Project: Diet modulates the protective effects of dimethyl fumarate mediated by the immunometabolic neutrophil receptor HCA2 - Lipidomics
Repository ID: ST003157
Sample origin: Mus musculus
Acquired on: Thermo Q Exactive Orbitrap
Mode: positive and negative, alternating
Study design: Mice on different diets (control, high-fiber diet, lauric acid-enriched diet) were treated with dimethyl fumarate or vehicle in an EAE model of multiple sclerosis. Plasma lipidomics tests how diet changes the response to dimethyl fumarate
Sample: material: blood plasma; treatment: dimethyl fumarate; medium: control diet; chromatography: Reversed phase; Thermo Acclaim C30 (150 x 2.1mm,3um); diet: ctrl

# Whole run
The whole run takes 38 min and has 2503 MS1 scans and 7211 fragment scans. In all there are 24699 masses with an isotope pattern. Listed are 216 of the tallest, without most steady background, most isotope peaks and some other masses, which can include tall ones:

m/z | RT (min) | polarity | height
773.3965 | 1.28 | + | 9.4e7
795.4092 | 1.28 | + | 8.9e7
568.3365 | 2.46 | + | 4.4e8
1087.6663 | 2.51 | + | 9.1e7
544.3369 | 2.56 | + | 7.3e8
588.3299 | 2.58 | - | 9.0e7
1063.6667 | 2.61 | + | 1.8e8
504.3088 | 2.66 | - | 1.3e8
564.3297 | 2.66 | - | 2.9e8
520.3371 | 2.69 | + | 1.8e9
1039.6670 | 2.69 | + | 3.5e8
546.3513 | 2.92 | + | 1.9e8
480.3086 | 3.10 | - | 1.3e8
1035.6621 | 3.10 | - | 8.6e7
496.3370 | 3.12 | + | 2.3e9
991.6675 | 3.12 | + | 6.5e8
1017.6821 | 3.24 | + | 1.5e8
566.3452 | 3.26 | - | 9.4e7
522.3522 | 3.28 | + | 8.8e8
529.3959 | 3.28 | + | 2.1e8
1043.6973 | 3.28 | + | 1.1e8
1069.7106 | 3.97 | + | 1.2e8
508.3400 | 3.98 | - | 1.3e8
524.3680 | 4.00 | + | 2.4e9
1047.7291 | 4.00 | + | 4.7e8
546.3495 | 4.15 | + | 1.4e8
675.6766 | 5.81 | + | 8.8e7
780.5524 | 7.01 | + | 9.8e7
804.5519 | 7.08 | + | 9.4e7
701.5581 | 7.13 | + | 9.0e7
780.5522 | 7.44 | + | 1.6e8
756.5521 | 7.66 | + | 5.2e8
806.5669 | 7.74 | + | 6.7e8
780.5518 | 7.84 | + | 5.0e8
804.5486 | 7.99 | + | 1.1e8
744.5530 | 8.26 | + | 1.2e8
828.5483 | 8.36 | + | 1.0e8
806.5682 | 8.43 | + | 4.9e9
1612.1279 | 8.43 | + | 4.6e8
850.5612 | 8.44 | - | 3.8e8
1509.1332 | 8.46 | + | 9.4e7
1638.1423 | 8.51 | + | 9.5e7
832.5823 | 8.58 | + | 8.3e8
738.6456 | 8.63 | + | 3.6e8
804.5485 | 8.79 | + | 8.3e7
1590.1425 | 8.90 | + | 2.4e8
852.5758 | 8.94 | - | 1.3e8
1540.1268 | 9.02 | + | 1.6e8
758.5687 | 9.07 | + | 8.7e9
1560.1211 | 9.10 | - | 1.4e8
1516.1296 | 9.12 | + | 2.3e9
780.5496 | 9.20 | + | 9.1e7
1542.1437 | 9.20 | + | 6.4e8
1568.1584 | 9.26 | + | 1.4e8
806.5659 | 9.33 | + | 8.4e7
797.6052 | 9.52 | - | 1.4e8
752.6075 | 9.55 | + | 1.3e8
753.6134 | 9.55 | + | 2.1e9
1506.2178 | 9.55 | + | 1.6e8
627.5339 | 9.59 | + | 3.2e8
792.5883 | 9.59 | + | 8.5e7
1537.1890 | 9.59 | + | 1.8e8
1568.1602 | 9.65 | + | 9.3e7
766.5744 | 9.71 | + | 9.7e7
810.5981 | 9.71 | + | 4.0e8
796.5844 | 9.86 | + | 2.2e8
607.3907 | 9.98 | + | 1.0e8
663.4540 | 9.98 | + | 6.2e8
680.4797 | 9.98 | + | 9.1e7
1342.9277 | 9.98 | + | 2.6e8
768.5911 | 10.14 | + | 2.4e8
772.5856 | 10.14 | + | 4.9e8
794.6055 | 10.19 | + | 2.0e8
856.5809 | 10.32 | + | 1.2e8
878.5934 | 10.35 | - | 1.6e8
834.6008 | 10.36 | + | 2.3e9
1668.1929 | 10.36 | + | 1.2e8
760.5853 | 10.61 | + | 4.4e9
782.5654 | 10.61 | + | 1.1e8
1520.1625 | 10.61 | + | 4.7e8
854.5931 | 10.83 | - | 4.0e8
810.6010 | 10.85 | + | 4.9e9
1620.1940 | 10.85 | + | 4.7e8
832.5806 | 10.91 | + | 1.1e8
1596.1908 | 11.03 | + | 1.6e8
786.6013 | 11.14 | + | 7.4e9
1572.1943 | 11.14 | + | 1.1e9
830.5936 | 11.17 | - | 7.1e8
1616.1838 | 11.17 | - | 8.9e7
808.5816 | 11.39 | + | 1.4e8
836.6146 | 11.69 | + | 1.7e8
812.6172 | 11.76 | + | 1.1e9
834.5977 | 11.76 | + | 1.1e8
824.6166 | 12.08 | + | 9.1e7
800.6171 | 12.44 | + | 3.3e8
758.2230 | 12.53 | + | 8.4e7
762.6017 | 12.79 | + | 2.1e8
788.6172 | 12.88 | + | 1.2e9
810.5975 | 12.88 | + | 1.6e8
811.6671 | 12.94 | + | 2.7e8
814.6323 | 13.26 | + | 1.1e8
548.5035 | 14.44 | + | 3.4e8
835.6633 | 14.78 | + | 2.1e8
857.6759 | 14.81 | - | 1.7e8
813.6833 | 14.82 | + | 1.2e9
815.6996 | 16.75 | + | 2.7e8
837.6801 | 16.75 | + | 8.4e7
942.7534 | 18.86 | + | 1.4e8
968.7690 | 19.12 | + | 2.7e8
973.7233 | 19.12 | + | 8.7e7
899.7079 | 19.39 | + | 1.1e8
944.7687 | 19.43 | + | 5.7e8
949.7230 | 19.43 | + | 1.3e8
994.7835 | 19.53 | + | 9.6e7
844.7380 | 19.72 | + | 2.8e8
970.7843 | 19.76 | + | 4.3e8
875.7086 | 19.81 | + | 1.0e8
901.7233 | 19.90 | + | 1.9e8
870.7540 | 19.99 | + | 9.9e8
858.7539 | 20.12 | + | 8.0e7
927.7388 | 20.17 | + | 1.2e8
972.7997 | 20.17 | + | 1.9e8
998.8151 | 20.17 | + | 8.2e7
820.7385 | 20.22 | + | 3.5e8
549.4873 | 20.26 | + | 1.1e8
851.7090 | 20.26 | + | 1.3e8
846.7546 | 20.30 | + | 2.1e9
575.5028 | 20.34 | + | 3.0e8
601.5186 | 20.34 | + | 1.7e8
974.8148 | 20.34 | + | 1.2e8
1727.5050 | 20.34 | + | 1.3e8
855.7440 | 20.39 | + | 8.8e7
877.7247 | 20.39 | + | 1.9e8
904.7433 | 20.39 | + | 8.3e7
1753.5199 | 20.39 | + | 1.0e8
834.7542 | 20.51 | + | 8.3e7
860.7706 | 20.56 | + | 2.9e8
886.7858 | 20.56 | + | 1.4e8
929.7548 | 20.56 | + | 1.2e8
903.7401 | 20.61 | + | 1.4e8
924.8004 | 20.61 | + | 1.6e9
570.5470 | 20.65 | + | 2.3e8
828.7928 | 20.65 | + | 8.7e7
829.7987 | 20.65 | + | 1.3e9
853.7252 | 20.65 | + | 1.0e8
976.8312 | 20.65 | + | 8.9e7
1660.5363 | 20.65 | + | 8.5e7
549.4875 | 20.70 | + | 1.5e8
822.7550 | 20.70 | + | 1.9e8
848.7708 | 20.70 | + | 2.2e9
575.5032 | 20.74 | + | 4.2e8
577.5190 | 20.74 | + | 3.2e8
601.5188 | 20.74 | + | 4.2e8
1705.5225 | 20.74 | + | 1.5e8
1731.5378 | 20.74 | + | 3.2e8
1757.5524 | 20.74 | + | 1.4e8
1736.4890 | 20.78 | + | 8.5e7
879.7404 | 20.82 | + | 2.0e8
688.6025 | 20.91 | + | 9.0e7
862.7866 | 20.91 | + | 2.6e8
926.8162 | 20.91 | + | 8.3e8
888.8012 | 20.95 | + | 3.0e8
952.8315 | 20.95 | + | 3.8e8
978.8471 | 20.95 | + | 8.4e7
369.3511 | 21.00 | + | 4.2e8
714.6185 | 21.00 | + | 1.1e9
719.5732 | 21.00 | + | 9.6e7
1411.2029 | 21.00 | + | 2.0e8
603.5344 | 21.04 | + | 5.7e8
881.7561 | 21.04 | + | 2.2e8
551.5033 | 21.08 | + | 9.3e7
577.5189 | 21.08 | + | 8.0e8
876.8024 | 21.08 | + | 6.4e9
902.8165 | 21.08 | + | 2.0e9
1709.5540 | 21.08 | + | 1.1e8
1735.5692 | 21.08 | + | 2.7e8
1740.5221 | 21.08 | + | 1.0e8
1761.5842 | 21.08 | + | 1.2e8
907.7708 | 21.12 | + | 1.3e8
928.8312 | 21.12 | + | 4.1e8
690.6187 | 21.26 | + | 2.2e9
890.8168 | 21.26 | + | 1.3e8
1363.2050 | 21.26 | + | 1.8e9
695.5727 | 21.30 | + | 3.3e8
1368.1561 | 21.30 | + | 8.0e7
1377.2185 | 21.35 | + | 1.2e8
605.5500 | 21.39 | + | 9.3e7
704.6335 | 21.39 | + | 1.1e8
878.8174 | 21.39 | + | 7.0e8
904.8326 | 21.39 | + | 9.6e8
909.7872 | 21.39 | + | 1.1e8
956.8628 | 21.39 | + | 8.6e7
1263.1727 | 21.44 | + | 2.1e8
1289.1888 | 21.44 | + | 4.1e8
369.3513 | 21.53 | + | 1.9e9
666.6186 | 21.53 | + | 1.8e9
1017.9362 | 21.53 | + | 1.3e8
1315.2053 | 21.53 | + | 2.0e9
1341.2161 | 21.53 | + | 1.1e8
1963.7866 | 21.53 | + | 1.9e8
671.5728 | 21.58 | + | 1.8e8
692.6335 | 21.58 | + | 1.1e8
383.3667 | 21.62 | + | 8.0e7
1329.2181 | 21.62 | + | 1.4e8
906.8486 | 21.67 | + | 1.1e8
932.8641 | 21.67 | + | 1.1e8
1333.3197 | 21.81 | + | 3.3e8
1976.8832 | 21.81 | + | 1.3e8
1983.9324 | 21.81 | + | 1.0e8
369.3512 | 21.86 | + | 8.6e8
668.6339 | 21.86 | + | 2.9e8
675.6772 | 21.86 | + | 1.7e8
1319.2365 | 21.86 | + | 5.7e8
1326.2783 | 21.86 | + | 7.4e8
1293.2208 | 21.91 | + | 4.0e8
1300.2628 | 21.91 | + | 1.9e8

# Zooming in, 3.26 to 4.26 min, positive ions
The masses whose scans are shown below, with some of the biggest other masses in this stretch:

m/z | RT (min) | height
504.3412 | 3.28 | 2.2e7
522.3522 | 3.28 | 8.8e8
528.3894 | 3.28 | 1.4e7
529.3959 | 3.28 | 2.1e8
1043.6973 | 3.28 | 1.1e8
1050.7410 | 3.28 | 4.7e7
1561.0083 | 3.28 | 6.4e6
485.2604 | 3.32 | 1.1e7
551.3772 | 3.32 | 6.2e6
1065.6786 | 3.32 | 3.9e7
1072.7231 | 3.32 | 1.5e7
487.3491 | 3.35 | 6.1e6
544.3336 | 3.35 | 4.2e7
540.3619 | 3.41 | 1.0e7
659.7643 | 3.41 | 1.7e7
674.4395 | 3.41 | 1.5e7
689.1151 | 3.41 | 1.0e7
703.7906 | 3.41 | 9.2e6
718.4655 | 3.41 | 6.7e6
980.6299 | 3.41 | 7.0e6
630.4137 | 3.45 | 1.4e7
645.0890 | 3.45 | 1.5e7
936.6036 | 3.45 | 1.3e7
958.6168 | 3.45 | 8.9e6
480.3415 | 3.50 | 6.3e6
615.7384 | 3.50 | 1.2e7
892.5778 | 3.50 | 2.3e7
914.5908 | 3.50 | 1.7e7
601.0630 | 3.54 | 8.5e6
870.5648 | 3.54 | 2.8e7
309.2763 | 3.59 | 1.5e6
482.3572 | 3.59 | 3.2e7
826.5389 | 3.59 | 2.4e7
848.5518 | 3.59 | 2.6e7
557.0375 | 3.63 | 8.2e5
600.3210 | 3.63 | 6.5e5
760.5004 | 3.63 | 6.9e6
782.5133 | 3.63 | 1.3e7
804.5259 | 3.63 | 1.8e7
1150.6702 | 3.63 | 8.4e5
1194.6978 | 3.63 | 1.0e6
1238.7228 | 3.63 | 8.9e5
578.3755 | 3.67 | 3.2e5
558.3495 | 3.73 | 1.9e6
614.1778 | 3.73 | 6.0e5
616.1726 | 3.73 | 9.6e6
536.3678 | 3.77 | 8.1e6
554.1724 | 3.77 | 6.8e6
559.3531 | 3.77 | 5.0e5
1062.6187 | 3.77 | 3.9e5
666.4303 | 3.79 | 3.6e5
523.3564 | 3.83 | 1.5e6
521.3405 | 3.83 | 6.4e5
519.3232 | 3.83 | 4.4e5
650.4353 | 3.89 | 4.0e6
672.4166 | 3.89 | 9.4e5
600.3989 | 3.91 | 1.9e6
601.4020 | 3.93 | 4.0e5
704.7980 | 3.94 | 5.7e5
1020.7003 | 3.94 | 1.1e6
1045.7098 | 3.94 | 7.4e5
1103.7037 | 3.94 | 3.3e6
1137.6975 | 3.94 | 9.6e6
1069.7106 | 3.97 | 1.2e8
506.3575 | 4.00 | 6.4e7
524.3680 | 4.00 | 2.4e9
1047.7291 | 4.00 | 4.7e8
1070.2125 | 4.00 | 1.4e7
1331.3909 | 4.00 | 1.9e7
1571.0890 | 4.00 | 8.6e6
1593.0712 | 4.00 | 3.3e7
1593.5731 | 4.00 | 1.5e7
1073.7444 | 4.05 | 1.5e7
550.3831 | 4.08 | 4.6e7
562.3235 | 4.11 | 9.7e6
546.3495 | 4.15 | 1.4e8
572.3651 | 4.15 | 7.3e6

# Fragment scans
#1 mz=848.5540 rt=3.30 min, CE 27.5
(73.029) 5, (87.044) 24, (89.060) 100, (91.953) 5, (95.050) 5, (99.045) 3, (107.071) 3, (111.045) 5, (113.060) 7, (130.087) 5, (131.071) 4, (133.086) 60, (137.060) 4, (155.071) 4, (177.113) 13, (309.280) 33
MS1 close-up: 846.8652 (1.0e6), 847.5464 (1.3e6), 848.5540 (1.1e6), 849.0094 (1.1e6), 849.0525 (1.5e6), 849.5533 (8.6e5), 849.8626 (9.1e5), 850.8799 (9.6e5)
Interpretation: Fragments with one fitting formula: 89.060 C4H9O2+, 87.044 C4H7O2+. Formula: undetermined. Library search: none. The spectrum may be mixed.

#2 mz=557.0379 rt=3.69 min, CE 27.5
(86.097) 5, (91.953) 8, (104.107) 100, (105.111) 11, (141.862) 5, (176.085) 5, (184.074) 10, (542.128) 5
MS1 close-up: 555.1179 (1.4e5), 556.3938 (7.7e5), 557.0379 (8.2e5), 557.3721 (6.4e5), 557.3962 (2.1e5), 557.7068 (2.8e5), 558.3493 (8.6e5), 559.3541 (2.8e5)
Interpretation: Fragments with one fitting formula: 104.107 C5H14NO+, 86.097 C5H12N+. Formula: undetermined. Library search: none. The spectrum may be mixed.

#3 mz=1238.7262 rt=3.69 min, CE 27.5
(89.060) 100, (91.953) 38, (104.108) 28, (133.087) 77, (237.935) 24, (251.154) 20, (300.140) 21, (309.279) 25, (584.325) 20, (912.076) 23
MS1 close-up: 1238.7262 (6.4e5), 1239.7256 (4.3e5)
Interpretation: Fragments with one fitting formula: 104.108 C5H14NO+, 89.060 C4H9O2+. Formula: undetermined. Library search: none.

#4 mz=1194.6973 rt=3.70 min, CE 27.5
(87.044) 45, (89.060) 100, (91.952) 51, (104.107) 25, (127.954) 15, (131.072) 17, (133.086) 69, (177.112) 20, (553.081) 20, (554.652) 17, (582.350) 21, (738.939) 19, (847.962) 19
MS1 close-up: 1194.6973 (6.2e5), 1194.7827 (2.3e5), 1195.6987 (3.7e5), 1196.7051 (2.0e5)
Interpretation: Fragments with one fitting formula: 104.107 C5H14NO+, 89.060 C4H9O2+, 87.044 C4H7O2+. Formula: undetermined. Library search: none.

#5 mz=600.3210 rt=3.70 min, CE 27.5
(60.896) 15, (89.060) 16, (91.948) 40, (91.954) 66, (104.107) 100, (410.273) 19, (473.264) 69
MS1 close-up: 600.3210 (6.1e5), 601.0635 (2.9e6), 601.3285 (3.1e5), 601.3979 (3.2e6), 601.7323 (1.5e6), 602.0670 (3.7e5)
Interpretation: Fragments with one fitting formula: 104.107 C5H14NO+, 89.060 C4H9O2+. Formula: undetermined. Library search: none.

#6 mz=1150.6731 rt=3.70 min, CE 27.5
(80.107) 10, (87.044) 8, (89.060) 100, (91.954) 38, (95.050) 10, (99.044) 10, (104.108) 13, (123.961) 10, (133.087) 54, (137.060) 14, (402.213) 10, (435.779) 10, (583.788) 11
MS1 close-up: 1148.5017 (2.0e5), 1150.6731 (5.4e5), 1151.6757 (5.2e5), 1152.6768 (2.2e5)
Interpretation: Fragments with one fitting formula: 104.108 C5H14NO+, 95.050 C6H7O+, 89.060 C4H9O2+, 87.044 C4H7O2+. Formula: undetermined. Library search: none.

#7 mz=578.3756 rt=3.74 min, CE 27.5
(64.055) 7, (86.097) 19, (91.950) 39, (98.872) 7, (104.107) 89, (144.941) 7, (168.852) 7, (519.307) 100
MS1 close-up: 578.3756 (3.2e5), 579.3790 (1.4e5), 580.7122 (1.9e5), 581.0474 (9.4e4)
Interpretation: Losses from the precursor: C3H9N to 519.307. Fragments: 519.307 C24H49NaO8P+, 104.107 C5H14NO+, 86.097 C5H12N+. Ion C27H58NNaO8P+, likely [M+Na]+ of C27H58NO8P; structure open. Class: Glycerophospholipids.

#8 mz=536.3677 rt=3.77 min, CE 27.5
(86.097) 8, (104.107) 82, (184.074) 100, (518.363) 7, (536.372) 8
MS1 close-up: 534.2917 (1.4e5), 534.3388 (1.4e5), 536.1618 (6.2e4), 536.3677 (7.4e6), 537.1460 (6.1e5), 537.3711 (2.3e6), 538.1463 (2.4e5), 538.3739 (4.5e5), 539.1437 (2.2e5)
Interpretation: Peaks explained: 184.074 C5H15NO4P+, 104.107 C5H14NO+, 86.097 C5H12N+. lysophosphatidylcholine; LPC 19:1; C27H54NO7P; [M+H]+.

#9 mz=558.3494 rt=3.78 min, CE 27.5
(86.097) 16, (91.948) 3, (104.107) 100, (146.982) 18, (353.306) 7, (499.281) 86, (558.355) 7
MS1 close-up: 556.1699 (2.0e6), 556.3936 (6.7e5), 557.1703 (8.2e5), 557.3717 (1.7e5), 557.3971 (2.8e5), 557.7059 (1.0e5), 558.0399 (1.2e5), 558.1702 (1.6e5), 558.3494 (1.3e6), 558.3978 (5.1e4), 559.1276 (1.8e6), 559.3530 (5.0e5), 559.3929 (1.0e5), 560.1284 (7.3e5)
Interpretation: Appears at about the same time as scan 8, and the two masses fit one molecule, C27H54NO7P, as [M+H]+ there and [M+Na]+ here. Assigned ions: 499.281 C24H45NaO7P+, 146.982 C2H5NaO4P+, 104.107 C5H14NO+, 86.097 C5H12N+. A weak lead: LPC 19:1, C27H54NO7P, [M+Na]+.

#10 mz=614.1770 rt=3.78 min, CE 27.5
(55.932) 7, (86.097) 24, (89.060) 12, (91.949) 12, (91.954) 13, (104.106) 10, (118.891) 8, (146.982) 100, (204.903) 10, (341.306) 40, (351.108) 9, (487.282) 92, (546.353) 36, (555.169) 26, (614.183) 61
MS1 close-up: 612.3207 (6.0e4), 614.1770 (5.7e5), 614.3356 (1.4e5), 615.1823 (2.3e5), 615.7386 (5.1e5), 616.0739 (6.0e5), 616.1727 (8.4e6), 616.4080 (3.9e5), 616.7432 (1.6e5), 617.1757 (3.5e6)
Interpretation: Fragments with one fitting formula: 104.106 C5H14NO+, 89.060 C4H9O2+, 86.097 C5H12N+. Formula: undetermined. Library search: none.

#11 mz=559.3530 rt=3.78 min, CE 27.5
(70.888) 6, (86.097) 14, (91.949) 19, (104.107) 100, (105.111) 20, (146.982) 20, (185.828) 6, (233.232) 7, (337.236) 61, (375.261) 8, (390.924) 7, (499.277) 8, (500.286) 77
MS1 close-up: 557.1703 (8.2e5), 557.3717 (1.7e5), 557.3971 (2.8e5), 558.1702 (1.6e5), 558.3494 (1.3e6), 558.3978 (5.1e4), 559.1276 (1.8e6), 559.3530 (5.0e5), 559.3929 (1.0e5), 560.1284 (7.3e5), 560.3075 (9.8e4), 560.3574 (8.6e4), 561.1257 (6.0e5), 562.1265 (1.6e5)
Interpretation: A weak lead: LPC 19:1, C27H54NO7P, [M+Na]+. The selected precursor is its M+1 isotope peak. The spectrum may be mixed.

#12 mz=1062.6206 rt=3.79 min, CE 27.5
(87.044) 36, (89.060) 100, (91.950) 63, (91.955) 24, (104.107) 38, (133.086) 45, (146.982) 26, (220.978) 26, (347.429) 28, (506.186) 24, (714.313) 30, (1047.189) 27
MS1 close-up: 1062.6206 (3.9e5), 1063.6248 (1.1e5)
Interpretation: Fragments with one fitting formula: 104.107 C5H14NO+, 89.060 C4H9O2+, 87.044 C4H7O2+. Formula: undetermined. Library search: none.

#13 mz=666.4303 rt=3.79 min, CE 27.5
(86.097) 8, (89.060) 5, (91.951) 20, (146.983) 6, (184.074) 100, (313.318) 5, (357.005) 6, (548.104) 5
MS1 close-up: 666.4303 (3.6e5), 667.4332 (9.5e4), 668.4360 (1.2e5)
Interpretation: Best ion formula, uncertain: C33H65NO10P+. A better scan would help confirm this.

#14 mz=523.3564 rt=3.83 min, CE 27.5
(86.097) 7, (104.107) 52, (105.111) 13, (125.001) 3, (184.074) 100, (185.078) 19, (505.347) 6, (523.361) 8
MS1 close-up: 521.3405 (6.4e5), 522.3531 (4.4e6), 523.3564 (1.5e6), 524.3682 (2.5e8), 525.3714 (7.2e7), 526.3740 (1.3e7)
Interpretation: Ion formula C26H53NO7P+; adduct and structure open. Class: Glycerophospholipids. The selected precursor is its M+1 isotope peak.

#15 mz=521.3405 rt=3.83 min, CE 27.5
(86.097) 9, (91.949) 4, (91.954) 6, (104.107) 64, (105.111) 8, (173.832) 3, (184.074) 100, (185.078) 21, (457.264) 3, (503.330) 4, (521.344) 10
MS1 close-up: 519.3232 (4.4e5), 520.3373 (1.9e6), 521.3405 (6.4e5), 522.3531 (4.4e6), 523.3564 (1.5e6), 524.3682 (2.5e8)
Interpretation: Probably LPC 18:2, C26H50NO7P, as [M+H]+. The selected precursor is its M+1 isotope peak.

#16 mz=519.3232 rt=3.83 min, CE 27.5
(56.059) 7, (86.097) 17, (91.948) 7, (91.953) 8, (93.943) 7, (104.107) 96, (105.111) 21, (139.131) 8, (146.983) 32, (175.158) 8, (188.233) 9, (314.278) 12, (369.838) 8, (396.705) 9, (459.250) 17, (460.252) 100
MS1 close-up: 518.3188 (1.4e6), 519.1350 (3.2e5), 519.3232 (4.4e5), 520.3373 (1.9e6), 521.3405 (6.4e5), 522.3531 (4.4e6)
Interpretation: Losses from the precursor: C3H9N to 460.252. Ion formula C24H50NNaO7P+; adduct and structure open. Class: Glycerophospholipids. The selected precursor is its M+1 isotope peak.

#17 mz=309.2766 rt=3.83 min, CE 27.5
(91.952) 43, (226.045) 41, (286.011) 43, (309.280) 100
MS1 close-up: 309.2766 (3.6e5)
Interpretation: Best ion formula, uncertain: C20H37O2+. A better scan would help confirm this. Much of the strong signal is not assigned to this ion.

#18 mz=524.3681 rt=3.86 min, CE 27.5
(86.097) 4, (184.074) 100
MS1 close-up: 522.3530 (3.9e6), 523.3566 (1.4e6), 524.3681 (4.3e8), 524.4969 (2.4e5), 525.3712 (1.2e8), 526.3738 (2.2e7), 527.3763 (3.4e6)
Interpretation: Ion formula C26H55NO7P+; adduct and structure open. Class: Glycerophospholipids.

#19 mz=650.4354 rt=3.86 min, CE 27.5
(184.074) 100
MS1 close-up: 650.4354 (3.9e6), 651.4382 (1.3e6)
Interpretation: Ion formula C33H65NO9P+; adduct and structure open. Class: Glycerophospholipids.

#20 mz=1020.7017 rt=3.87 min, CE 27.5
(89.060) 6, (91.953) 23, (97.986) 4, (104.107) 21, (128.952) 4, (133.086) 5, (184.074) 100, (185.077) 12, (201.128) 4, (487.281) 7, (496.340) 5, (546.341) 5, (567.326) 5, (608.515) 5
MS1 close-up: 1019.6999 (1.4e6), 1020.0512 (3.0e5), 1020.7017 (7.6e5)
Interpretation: Fragments with one fitting formula: 104.107 C5H14NO+, 89.060 C4H9O2+. Formula: undetermined. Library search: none.

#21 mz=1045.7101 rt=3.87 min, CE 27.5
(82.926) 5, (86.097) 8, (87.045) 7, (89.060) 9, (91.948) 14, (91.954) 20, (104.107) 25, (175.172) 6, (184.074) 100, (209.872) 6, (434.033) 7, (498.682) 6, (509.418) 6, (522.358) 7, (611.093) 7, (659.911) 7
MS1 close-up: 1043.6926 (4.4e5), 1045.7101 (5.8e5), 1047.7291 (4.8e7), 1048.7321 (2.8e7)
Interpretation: Fragments with one fitting formula: 104.107 C5H14NO+, 89.060 C4H9O2+, 87.045 C4H7O2+, 86.097 C5H12N+. Formula: undetermined. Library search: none.

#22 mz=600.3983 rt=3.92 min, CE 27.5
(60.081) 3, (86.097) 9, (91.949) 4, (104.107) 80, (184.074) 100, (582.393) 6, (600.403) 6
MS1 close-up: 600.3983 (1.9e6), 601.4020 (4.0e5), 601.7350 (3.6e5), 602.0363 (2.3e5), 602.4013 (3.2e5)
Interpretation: A weak lead: LPC 24:4, C32H58NO7P, [M+H]+.

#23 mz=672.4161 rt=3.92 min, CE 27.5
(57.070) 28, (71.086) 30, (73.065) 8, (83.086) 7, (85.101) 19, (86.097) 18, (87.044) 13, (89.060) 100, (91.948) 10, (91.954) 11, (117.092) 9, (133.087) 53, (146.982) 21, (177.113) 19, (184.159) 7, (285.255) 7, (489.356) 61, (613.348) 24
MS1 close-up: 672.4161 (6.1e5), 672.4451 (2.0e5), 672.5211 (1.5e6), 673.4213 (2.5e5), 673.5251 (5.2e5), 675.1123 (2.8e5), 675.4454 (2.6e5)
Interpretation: Assigned ions: 613.348 C30H55NaO9P+, 71.086 C5H11+, 57.070 C4H9+. A weak lead: PC 25:1;O, C33H64NO9P, [M+Na]+. The spectrum may be mixed.

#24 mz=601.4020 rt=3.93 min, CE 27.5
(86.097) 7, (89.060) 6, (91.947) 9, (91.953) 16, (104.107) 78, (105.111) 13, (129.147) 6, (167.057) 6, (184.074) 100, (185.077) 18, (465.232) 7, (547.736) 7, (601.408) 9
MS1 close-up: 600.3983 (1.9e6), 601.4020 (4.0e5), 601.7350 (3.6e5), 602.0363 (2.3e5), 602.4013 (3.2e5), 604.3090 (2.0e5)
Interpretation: A weak lead: LPC 24:4, C32H58NO7P, [M+H]+. The selected precursor is its M+1 isotope peak.

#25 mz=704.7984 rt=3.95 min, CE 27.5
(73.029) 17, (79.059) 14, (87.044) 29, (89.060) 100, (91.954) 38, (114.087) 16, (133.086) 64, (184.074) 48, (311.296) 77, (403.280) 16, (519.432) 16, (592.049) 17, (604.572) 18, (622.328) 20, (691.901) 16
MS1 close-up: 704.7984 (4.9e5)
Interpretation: Fragments with one fitting formula: 89.060 C4H9O2+, 87.044 C4H7O2+, 73.029 C3H5O2+. Formula: undetermined. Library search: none.

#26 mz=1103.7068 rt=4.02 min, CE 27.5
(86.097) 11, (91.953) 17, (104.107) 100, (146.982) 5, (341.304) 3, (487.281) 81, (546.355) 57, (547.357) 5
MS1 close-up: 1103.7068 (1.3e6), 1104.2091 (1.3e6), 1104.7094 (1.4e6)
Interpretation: Fragments with one fitting formula: 104.107 C5H14NO+, 86.097 C5H12N+. Formula: undetermined. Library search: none.

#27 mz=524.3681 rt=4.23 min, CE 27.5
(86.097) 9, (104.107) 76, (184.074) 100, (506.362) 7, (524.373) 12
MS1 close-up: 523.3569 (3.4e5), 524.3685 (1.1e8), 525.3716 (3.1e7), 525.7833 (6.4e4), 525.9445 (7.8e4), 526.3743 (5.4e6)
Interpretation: Fragments: 506.362 C26H53NO6P+, 184.074 C5H15NO4P+, 104.107 C5H14NO+, 86.097 C5H12N+. Lipid: LPC 18:0 (C26H54NO7P, [M+H]+). The spectrum gives chain length, not branching or attachment site.

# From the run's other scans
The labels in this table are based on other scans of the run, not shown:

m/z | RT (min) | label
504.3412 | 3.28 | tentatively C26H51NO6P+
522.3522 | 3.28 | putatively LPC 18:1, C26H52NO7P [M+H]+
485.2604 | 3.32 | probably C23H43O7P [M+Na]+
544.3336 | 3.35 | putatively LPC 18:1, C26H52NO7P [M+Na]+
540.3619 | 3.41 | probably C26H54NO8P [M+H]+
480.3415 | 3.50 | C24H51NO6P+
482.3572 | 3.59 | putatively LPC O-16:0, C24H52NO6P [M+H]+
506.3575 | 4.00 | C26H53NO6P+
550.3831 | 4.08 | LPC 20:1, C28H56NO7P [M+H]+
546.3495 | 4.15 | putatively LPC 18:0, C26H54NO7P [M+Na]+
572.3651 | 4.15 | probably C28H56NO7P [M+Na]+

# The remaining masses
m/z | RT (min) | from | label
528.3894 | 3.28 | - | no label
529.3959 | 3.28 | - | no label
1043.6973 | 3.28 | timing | probably [2M+H]+ of the molecule that gives 522.3522 (putatively LPC 18:1)
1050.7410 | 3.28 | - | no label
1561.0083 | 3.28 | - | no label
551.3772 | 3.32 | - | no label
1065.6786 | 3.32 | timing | probably [2M+Na]+ of the molecule that gives 522.3522 (putatively LPC 18:1)
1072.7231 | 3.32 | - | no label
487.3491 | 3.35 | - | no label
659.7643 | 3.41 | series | likely an ethoxylated polymer, in a series 44.026 Da apart in neutral mass
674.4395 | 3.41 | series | likely an ethoxylated polymer, in a series 44.026 Da apart in neutral mass
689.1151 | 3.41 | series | likely an ethoxylated polymer, in a series 44.026 Da apart in neutral mass
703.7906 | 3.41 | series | likely an ethoxylated polymer, in a series 44.026 Da apart in neutral mass
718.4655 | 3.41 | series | likely an ethoxylated polymer, in a series 44.026 Da apart in neutral mass
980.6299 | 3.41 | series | likely an ethoxylated polymer, in a series 44.026 Da apart in neutral mass
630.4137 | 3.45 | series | likely an ethoxylated polymer, in a series 44.026 Da apart in neutral mass
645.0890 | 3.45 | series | likely an ethoxylated polymer, in a series 44.026 Da apart in neutral mass
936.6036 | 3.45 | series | likely an ethoxylated polymer, in a series 44.026 Da apart in neutral mass
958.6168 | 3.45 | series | likely an ethoxylated polymer, in a series 44.026 Da apart in neutral mass
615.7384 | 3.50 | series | likely an ethoxylated polymer, in a series 44.026 Da apart in neutral mass
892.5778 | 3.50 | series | likely an ethoxylated polymer, in a series 44.026 Da apart in neutral mass
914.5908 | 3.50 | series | likely an ethoxylated polymer, in a series 44.026 Da apart in neutral mass
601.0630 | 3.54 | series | likely an ethoxylated polymer, in a series 44.026 Da apart in neutral mass
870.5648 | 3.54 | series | likely an ethoxylated polymer, in a series 44.026 Da apart in neutral mass
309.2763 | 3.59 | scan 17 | tentatively C20H37O2+ (the spectrum may be mixed)
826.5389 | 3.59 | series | likely an ethoxylated polymer, in a series 44.026 Da apart in neutral mass
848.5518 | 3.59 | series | likely an ethoxylated polymer, in a series 44.026 Da apart in neutral mass
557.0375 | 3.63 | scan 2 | no label
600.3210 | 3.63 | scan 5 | no label
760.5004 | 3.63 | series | likely an ethoxylated polymer, in a series 44.026 Da apart in neutral mass
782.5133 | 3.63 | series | likely an ethoxylated polymer, in a series 44.026 Da apart in neutral mass
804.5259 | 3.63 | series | likely an ethoxylated polymer, in a series 44.026 Da apart in neutral mass
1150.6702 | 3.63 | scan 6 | no label
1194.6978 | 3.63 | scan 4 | no label
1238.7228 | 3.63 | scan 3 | no label
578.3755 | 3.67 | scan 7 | probably C27H58NO8P [M+Na]+
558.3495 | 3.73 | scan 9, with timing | probably [M+Na]+ of the molecule that gives 536.3678 (LPC 19:1)
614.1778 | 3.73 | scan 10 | no label
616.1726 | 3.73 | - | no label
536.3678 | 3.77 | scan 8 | LPC 19:1, C27H54NO7P [M+H]+
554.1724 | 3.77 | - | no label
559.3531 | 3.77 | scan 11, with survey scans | probably an isotope peak of 558.3495
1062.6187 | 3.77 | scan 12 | no label
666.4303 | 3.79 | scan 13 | tentatively C33H65NO10P+
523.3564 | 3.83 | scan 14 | perhaps an isotope peak of C26H53NO7P+
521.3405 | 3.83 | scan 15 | perhaps an isotope peak of C26H51NO7P+
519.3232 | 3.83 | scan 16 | perhaps an isotope peak of C24H50NNaO7P+
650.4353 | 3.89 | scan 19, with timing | probably [M+H]+ of the molecule that gives 672.4166 (tentatively PC 25:1;O)
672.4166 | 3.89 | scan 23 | tentatively PC 25:1;O, C33H64NO9P [M+Na]+ (the spectrum may be mixed)
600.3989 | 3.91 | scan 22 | tentatively LPC 24:4, C32H58NO7P [M+H]+
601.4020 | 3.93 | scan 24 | perhaps an isotope peak of C32H59NO7P+
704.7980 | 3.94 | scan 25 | no label
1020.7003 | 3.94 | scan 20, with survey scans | probably an isotope peak of 1019.6981
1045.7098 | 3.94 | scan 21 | no label
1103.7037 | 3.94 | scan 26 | no label
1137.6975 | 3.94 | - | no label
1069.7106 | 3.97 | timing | probably [2M+Na]+ of the molecule that gives 524.3680 (LPC 18:0)
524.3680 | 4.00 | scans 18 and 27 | LPC 18:0, C26H54NO7P [M+H]+
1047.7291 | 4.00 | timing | probably [2M+H]+ of the molecule that gives 524.3680 (LPC 18:0)
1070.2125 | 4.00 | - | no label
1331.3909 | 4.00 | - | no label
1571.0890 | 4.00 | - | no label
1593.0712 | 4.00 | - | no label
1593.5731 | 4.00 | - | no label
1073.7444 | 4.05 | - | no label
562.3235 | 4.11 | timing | probably [M+K]+ of the molecule that gives 546.3495 (putatively LPC 18:0)

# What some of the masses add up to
- At 3.28 min, 3 masses probably come from one molecule, putatively LPC 18:1 (C26H52NO7P): 522.3522 [M+H]+, 1043.6973 [2M+H]+ and 1065.6786 [2M+Na]+.
- At 3.77 min, 2 masses probably come from one molecule, LPC 19:1 (C27H54NO7P): 536.3678 [M+H]+ and 558.3495 [M+Na]+.
- At 3.89 min, 2 masses probably come from one molecule, tentatively PC 25:1;O (C33H64NO9P): 672.4166 [M+Na]+ and 650.4353 [M+H]+.
- At 4.00 min, 3 masses probably come from one molecule, LPC 18:0 (C26H54NO7P): 524.3680 [M+H]+, 1047.7291 [2M+H]+ and 1069.7106 [2M+Na]+.
- At 4.15 min, 2 masses probably come from one molecule, putatively LPC 18:0 (C26H54NO7P): 546.3495 [M+Na]+ and 562.3235 [M+K]+.